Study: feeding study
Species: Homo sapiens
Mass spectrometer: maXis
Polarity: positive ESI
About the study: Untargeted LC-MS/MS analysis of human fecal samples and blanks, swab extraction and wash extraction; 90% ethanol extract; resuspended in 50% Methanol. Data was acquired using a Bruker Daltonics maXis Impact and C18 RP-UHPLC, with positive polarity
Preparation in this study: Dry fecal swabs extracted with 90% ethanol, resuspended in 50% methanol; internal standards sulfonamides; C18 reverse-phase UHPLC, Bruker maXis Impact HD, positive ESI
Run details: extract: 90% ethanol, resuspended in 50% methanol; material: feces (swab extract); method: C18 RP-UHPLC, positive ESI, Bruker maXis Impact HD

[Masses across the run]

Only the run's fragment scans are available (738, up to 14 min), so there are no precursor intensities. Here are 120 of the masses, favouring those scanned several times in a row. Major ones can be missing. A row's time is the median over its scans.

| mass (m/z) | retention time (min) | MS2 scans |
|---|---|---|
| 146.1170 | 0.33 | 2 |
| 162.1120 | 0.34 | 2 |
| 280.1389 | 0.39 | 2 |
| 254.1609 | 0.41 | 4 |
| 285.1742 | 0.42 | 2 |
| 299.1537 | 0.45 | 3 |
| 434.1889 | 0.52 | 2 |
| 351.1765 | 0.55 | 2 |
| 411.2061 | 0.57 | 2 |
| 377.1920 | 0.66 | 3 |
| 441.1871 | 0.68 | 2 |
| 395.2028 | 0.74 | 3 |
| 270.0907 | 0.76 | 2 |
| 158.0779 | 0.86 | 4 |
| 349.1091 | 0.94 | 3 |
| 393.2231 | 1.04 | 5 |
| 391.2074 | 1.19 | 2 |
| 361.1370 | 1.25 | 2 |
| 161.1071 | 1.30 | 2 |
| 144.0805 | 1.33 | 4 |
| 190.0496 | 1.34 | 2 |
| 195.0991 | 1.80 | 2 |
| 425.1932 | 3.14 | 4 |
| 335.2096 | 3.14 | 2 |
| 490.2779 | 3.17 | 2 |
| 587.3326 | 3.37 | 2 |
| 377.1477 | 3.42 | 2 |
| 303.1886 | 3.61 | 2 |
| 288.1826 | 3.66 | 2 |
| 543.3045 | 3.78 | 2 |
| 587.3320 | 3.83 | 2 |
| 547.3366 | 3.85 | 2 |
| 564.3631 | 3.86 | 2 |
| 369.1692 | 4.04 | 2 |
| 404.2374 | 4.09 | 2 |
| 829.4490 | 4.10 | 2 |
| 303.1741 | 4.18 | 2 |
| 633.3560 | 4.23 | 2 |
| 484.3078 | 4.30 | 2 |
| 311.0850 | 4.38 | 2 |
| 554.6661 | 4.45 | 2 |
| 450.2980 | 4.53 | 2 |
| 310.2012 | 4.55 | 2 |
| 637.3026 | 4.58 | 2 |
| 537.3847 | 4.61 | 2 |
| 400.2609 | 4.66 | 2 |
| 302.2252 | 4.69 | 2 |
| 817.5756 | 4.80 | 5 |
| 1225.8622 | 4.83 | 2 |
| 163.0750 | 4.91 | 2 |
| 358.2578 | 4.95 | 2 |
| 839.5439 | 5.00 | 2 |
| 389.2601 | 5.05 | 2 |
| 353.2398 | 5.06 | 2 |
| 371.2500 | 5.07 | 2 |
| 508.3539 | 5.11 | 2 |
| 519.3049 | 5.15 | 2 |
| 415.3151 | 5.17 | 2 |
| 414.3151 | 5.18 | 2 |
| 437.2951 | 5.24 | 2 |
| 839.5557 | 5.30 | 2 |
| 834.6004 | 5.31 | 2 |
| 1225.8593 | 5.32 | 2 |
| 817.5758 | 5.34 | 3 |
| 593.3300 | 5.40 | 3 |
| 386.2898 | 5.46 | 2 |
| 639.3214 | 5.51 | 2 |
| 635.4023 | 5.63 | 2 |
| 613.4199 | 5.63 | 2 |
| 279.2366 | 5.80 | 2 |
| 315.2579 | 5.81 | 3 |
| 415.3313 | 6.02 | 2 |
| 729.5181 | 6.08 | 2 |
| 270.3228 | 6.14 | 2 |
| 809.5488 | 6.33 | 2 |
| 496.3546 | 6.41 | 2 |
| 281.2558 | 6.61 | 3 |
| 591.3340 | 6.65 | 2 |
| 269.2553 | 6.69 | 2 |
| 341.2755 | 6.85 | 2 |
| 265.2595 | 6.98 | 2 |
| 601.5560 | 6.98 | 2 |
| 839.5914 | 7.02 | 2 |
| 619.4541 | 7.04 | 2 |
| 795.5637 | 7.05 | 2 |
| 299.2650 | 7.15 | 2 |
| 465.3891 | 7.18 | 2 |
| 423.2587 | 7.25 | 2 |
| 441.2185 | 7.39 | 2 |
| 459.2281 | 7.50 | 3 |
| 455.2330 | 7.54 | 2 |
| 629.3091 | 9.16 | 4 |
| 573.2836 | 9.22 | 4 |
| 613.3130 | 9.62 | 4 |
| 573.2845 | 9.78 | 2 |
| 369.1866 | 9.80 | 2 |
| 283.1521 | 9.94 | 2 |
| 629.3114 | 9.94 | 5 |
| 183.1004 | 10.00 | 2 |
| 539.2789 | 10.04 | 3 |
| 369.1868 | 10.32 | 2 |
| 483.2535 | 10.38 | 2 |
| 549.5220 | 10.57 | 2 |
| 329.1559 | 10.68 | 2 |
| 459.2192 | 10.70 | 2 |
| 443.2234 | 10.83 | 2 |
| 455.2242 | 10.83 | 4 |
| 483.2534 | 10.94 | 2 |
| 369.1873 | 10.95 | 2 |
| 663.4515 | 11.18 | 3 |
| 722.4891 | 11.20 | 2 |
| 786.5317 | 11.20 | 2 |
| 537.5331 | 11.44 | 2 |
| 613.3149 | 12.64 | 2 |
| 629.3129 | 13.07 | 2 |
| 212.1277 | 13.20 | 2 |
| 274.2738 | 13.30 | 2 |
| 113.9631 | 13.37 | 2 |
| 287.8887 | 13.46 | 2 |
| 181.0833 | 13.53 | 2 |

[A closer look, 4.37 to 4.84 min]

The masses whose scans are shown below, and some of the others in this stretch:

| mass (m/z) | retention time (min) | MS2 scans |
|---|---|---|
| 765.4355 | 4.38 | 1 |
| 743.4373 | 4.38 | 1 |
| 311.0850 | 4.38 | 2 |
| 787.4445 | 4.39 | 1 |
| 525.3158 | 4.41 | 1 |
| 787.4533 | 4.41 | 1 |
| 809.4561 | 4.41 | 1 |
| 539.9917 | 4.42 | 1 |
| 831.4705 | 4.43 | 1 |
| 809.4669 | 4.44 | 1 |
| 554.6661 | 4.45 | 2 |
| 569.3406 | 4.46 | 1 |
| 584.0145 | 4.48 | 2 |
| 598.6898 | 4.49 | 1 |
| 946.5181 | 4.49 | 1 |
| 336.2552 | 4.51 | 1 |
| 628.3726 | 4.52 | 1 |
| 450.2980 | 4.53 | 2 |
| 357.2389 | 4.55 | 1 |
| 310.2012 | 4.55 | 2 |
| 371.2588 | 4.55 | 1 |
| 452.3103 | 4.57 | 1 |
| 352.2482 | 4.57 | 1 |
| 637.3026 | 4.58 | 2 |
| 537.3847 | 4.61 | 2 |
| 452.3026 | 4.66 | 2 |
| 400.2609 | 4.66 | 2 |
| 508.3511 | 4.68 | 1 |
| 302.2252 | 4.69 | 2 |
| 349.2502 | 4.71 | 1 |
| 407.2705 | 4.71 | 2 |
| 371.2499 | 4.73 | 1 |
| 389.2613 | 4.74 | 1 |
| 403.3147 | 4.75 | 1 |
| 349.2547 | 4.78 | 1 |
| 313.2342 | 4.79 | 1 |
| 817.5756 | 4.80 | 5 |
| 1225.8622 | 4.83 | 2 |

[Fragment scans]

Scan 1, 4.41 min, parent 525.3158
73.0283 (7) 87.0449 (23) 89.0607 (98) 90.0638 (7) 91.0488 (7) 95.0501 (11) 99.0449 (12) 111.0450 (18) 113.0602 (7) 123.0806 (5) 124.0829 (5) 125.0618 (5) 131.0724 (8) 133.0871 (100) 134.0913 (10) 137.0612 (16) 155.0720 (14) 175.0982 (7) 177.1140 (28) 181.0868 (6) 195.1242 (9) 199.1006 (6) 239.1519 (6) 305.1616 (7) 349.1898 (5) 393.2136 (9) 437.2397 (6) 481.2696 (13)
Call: By mass alone: 89.0607 C4H9O2+, 87.0449 C4H7O2+, 73.0283 C3H5O2+. No confident formula. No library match.

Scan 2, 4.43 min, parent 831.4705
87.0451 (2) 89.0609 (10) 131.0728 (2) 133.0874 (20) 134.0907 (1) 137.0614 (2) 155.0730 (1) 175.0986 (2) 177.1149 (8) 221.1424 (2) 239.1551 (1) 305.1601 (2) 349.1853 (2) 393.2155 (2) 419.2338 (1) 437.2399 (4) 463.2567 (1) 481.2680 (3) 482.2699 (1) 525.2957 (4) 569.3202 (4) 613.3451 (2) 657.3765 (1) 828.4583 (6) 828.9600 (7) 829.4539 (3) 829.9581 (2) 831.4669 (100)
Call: By mass alone: 89.0609 C4H9O2+, 87.0451 C4H7O2+. No confident formula. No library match.

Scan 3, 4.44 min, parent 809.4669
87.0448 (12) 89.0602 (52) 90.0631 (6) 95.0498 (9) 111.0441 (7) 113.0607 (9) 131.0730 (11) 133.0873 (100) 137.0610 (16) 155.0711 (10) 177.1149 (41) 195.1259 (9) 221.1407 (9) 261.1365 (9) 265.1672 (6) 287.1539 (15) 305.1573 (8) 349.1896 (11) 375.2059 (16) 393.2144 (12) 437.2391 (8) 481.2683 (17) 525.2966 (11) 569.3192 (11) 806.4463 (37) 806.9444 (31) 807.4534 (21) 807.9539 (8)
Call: By mass alone: 89.0602 C4H9O2+, 87.0448 C4H7O2+. No confident formula. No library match.

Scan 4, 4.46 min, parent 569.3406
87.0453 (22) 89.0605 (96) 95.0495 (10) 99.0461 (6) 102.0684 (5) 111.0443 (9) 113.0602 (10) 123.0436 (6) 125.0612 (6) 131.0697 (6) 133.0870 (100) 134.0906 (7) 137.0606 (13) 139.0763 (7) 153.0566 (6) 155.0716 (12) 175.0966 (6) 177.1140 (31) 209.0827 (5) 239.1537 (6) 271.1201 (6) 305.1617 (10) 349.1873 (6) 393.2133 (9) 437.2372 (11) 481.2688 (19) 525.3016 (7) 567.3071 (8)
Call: By mass alone: 89.0605 C4H9O2+, 87.0453 C4H7O2+. No confident formula. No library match.

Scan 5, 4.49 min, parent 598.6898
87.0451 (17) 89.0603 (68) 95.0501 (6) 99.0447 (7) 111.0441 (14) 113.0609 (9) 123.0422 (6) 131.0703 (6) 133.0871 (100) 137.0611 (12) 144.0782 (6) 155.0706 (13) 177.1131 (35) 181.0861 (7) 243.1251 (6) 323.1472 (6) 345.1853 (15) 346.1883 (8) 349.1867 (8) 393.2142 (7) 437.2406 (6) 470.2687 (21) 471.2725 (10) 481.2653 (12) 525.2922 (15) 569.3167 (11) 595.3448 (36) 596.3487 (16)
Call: By mass alone: 113.0609 C6H9O2+, 89.0603 C4H9O2+, 87.0451 C4H7O2+. No confident formula. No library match.

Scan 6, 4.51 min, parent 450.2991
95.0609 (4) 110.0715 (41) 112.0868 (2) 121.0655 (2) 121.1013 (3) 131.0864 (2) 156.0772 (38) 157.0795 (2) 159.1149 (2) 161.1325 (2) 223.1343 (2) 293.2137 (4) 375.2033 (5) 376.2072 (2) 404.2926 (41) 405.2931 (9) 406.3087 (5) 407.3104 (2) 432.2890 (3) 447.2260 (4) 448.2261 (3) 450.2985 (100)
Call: Mass differences fit CO2 to 406.3087, CH2O2 to 404.2926. By mass alone: 121.1013 C9H13+, 95.0609 C5H7N2+. Formula candidates: C24H40N3O5+ 0.10. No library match.

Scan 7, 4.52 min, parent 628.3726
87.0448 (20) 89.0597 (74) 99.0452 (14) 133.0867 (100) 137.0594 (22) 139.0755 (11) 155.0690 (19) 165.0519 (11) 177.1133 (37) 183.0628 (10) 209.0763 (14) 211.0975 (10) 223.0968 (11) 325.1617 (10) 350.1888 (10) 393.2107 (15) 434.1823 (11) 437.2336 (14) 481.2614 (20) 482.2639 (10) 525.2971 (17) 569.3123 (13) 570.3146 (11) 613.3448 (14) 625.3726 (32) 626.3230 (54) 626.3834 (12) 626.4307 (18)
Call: By mass alone: 89.0597 C4H9O2+, 87.0448 C4H7O2+. No confident formula. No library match.

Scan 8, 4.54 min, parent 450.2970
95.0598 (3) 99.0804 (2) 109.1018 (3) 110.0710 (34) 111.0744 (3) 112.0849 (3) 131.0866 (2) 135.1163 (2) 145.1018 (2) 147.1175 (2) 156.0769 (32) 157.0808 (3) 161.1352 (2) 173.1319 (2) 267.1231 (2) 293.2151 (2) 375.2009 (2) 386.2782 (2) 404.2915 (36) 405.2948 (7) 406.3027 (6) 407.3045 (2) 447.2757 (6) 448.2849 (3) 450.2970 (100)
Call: Formula only (level 4): C24H39N3O5, [M+H]+.
Peak formulas, by exact mass: 450.2970: C24H40N3O5+ (precursor); 406.3027: C23H40N3O3+; 404.2915: C23H38N3O3+; 386.2782: C23H36N3O2+; 267.1231: C14H19O5+; 173.1319: C13H17+; 156.0769: C6H10N3O2+; 147.1175: C11H15+; 145.1018: C11H13+; 135.1163: C10H15+; 131.0866: C10H11+; 112.0849: C5H10N3+; 110.0710: C5H8N3+; 109.1018: C8H13+; 99.0804: C6H11O+; 95.0598: C5H7N2+

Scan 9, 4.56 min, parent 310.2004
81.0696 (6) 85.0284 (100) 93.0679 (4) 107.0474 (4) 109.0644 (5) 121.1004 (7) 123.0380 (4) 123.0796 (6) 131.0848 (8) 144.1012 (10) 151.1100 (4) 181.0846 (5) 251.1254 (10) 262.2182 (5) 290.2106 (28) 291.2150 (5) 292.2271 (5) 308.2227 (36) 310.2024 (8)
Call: Level 3: CAR 10:3 | C17H27NO4 | [M+H]+.
Peak formulas, by exact mass: 310.2024: C17H28NO4+ (precursor); 251.1254: C14H19O4+; 181.0846: C10H13O3+; 151.1100: C10H15O+; 144.1012: C7H14NO2+; 131.0848: C10H11+; 121.1004: C9H13+; 109.0644: C7H9O+; 107.0474: C7H7O+; 93.0679: C7H9+; 85.0284: C4H5O2+; 81.0696: C6H9+

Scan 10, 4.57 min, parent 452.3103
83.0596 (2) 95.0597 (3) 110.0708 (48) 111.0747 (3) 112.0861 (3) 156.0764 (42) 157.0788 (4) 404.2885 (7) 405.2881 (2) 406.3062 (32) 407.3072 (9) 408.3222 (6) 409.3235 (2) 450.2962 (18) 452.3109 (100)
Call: Level 3: related to FA 18:2 amide of histidine, with +H2O2 (+34.0055 Da). Ion C24H42N3O5+, neutral C24H41N3O5. The link is tentative.
Peak formulas, by exact mass: 452.3109: C24H42N3O5+ (precursor); 406.3062: C23H40N3O3+; 156.0764: C6H10N3O2+; 112.0861: C5H10N3+; 110.0708: C5H8N3+; 95.0597: C5H7N2+; 83.0596: C4H7N2+

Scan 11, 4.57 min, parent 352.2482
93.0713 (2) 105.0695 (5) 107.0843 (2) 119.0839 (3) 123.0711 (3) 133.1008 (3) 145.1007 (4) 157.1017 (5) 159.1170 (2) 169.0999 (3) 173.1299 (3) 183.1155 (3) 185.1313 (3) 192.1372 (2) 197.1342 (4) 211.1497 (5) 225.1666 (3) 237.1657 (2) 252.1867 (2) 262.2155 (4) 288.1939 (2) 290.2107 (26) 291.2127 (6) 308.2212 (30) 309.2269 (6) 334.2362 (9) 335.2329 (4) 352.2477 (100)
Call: Tentative composition C20H34NO4+.
Peak formulas, by exact mass: 352.2477: C20H34NO4+ (precursor); 334.2362: C20H32NO3+; 308.2212: C18H30NO3+; 290.2107: C18H28NO2+; 288.1939: C18H26NO2+; 262.2155: C17H28NO+; 237.1657: C18H21+; 192.1372: C12H18NO+; 185.1313: C14H17+; 183.1155: C14H15+; 173.1299: C13H17+; 169.0999: C13H13+; 159.1170: C12H15+; 157.1017: C12H13+; 145.1007: C11H13+; 133.1008: C10H13+; 119.0839: C9H11+; 107.0843: C8H11+; 105.0695: C8H9+; 93.0713: C7H9+

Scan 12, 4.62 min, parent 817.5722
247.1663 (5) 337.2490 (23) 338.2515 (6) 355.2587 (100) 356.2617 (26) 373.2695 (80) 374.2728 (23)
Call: Tentative composition C48H81O10+. This scan alone may not settle the call.
Peak formulas, by exact mass: 373.2695: C24H37O3+; 355.2587: C24H35O2+; 337.2490: C24H33O+; 247.1663: C16H23O2+

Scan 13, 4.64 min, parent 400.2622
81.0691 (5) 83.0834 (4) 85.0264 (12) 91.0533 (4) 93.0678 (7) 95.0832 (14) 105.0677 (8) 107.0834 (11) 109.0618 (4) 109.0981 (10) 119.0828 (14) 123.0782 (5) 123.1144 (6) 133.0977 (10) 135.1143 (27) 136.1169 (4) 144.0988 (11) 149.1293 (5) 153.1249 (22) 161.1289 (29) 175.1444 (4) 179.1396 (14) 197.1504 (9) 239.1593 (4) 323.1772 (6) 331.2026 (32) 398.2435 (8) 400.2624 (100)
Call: By mass alone: 83.0834 C6H11+. No confident formula. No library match.

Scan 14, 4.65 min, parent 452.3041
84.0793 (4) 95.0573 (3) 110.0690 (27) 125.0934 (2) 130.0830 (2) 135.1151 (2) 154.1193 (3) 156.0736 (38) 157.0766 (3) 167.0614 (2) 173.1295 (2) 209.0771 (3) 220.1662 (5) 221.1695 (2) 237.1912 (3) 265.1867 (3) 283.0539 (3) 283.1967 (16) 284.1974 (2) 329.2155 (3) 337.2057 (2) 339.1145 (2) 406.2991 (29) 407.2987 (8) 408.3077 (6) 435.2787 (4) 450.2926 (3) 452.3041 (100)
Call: Mass differences fit NH3 to 435.2787, CH2O2 to 406.2991. By mass alone: 84.0793 C5H10N+. No confident formula. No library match.

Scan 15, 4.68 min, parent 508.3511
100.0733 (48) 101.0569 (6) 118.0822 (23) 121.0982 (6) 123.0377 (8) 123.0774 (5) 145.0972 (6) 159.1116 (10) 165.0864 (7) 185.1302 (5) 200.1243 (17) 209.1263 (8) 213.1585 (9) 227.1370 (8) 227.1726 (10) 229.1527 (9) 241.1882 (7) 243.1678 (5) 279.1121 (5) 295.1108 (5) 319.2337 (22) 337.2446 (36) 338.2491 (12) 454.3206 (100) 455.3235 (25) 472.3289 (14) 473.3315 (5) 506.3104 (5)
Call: Mass differences fit 2 H2O to 472.3289, 3 H2O to 454.3206. No confident formula. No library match.

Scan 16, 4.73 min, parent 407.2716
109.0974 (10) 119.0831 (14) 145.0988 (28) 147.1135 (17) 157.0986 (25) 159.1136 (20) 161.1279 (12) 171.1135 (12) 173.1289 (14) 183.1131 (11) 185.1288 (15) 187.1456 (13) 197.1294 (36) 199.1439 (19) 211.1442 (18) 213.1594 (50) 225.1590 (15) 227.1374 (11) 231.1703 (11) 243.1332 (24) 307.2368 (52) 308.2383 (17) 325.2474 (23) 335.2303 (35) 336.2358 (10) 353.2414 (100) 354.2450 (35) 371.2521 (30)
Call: Mass differences fit 2 H2O to 371.2521, 3 H2O to 353.2414. No confident formula. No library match.

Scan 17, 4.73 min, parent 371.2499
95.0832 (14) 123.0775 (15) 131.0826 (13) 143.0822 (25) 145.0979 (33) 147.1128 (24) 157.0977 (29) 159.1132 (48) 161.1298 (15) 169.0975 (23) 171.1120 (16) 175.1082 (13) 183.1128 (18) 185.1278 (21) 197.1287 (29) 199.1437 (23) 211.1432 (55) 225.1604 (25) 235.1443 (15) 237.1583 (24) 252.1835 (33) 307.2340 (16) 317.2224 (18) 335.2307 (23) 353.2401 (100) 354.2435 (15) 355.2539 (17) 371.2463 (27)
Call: Mass differences fit H2O to 353.2401, 2 H2O to 335.2307, CH2O2 + H2O to 307.2340. Formula candidates: C19H35N2O5+ 0.36. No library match.

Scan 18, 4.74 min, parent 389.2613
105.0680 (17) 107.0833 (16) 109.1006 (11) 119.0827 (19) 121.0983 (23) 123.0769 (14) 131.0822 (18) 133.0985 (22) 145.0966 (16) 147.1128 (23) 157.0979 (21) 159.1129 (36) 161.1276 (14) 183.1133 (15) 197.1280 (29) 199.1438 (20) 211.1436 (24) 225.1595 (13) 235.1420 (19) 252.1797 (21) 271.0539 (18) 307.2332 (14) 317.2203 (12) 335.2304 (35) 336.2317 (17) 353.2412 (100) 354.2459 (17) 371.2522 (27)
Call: Mass differences fit H2O to 371.2522, 2 H2O to 353.2412, 3 H2O to 335.2304. Formula candidates: C19H37N2O6+ 0.40. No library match.

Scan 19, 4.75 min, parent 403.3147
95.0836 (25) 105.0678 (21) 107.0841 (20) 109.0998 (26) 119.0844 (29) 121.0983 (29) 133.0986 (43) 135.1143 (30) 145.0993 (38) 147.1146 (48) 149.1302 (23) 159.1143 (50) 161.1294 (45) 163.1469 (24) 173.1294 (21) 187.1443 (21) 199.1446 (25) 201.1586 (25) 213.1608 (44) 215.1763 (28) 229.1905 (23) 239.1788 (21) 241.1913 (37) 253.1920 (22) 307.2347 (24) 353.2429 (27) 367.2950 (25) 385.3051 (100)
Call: Mass differences fit H2O to 385.3051, 2 H2O to 367.2950. No confident formula. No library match.

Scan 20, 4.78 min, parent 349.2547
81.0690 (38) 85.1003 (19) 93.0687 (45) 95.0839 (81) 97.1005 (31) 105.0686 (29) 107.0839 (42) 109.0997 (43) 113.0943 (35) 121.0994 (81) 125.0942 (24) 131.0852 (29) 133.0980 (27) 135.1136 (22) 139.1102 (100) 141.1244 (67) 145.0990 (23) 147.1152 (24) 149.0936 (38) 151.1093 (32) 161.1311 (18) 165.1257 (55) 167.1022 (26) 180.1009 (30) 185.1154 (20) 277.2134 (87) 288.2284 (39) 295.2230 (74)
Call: Ion C18H37O6+, likely [M+H]+ of C18H36O6; structure open. This scan alone may not settle the call.
Peak formulas, by exact mass: 295.2230: C18H31O3+; 277.2134: C18H29O2+; 185.1154: C10H17O3+; 165.1257: C11H17O+; 161.1311: C12H17+; 151.1093: C10H15O+; 147.1152: C11H15+; 145.0990: C11H13+; 139.1102: C9H15O+; 131.0852: C10H11+; 125.0942: C8H13O+; 121.0994: C9H13+; 113.0943: C7H13O+; 109.0997: C8H13+; 107.0839: C8H11+; 105.0686: C8H9+; 97.1005: C7H13+; 95.0839: C7H11+; 93.0687: C7H9+; 85.1003: C6H13+; 81.0690: C6H9+
Possible structures for C18H36O6 [M+H]+ (probability): 9,10,12,13-Tetrahydroxyoctadecanoic acid, CCCCCC(O)C(O)CC(O)C(O)CCCCCCCC(=O)O 0.24; Tetrasclerol E, CCCC(O)C(O)CCC(O)C(O)CCCCCCCCC(=O)O 0.05; not listed 0.71

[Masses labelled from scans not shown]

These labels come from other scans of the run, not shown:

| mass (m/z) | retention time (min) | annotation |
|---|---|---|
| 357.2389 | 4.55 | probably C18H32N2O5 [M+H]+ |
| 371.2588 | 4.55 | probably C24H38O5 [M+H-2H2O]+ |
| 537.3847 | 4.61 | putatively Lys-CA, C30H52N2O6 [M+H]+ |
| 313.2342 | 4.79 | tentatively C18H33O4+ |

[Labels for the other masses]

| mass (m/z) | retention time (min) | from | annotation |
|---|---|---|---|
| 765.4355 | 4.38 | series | likely a PEG-type polymer or detergent, one of a series 44.026 Da apart in neutral mass |
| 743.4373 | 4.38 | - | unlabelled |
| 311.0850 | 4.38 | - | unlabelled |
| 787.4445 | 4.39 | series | likely a PEG-type polymer or detergent, one of a series 44.026 Da apart in neutral mass |
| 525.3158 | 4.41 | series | likely a PEG-type polymer or detergent, one of a series 44.026 Da apart in neutral mass |
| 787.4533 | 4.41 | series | likely a PEG-type polymer or detergent, one of a series 44.026 Da apart in neutral mass |
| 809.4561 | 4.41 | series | likely a PEG-type polymer or detergent, one of a series 44.026 Da apart in neutral mass |
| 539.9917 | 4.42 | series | likely a PEG-type polymer or detergent, one of a series 44.026 Da apart in neutral mass |
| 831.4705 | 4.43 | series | likely a PEG-type polymer or detergent, one of a series 44.026 Da apart in neutral mass |
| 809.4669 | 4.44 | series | likely a PEG-type polymer or detergent, one of a series 44.026 Da apart in neutral mass |
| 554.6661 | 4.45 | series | likely a PEG-type polymer or detergent, one of a series 44.026 Da apart in neutral mass |
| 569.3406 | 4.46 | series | likely a PEG-type polymer or detergent, one of a series 44.026 Da apart in neutral mass |
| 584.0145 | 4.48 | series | likely a PEG-type polymer or detergent, one of a series 44.026 Da apart in neutral mass |
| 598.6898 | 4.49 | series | likely a PEG-type polymer or detergent, one of a series 44.026 Da apart in neutral mass |
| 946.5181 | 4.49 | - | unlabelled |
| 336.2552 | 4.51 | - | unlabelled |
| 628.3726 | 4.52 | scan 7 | unlabelled |
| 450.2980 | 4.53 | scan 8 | probably C24H39N3O5 [M+H]+ |
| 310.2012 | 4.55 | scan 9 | CAR 10:3, C17H27NO4 [M+H]+ |
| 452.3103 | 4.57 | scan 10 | C24H42N3O5+ |
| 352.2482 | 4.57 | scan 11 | tentatively C20H34NO4+ |
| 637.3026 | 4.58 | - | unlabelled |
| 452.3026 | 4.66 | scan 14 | unlabelled |
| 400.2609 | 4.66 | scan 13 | unlabelled |
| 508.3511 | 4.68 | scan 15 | unlabelled |
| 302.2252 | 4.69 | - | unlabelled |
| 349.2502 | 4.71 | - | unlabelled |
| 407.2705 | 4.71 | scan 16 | unlabelled |
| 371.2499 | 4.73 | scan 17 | unlabelled |
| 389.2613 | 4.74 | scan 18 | unlabelled |
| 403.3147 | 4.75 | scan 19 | unlabelled |
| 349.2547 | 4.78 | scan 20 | probably C18H36O6 [M+H]+ |
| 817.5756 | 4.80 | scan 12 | tentatively C48H81O10+ |
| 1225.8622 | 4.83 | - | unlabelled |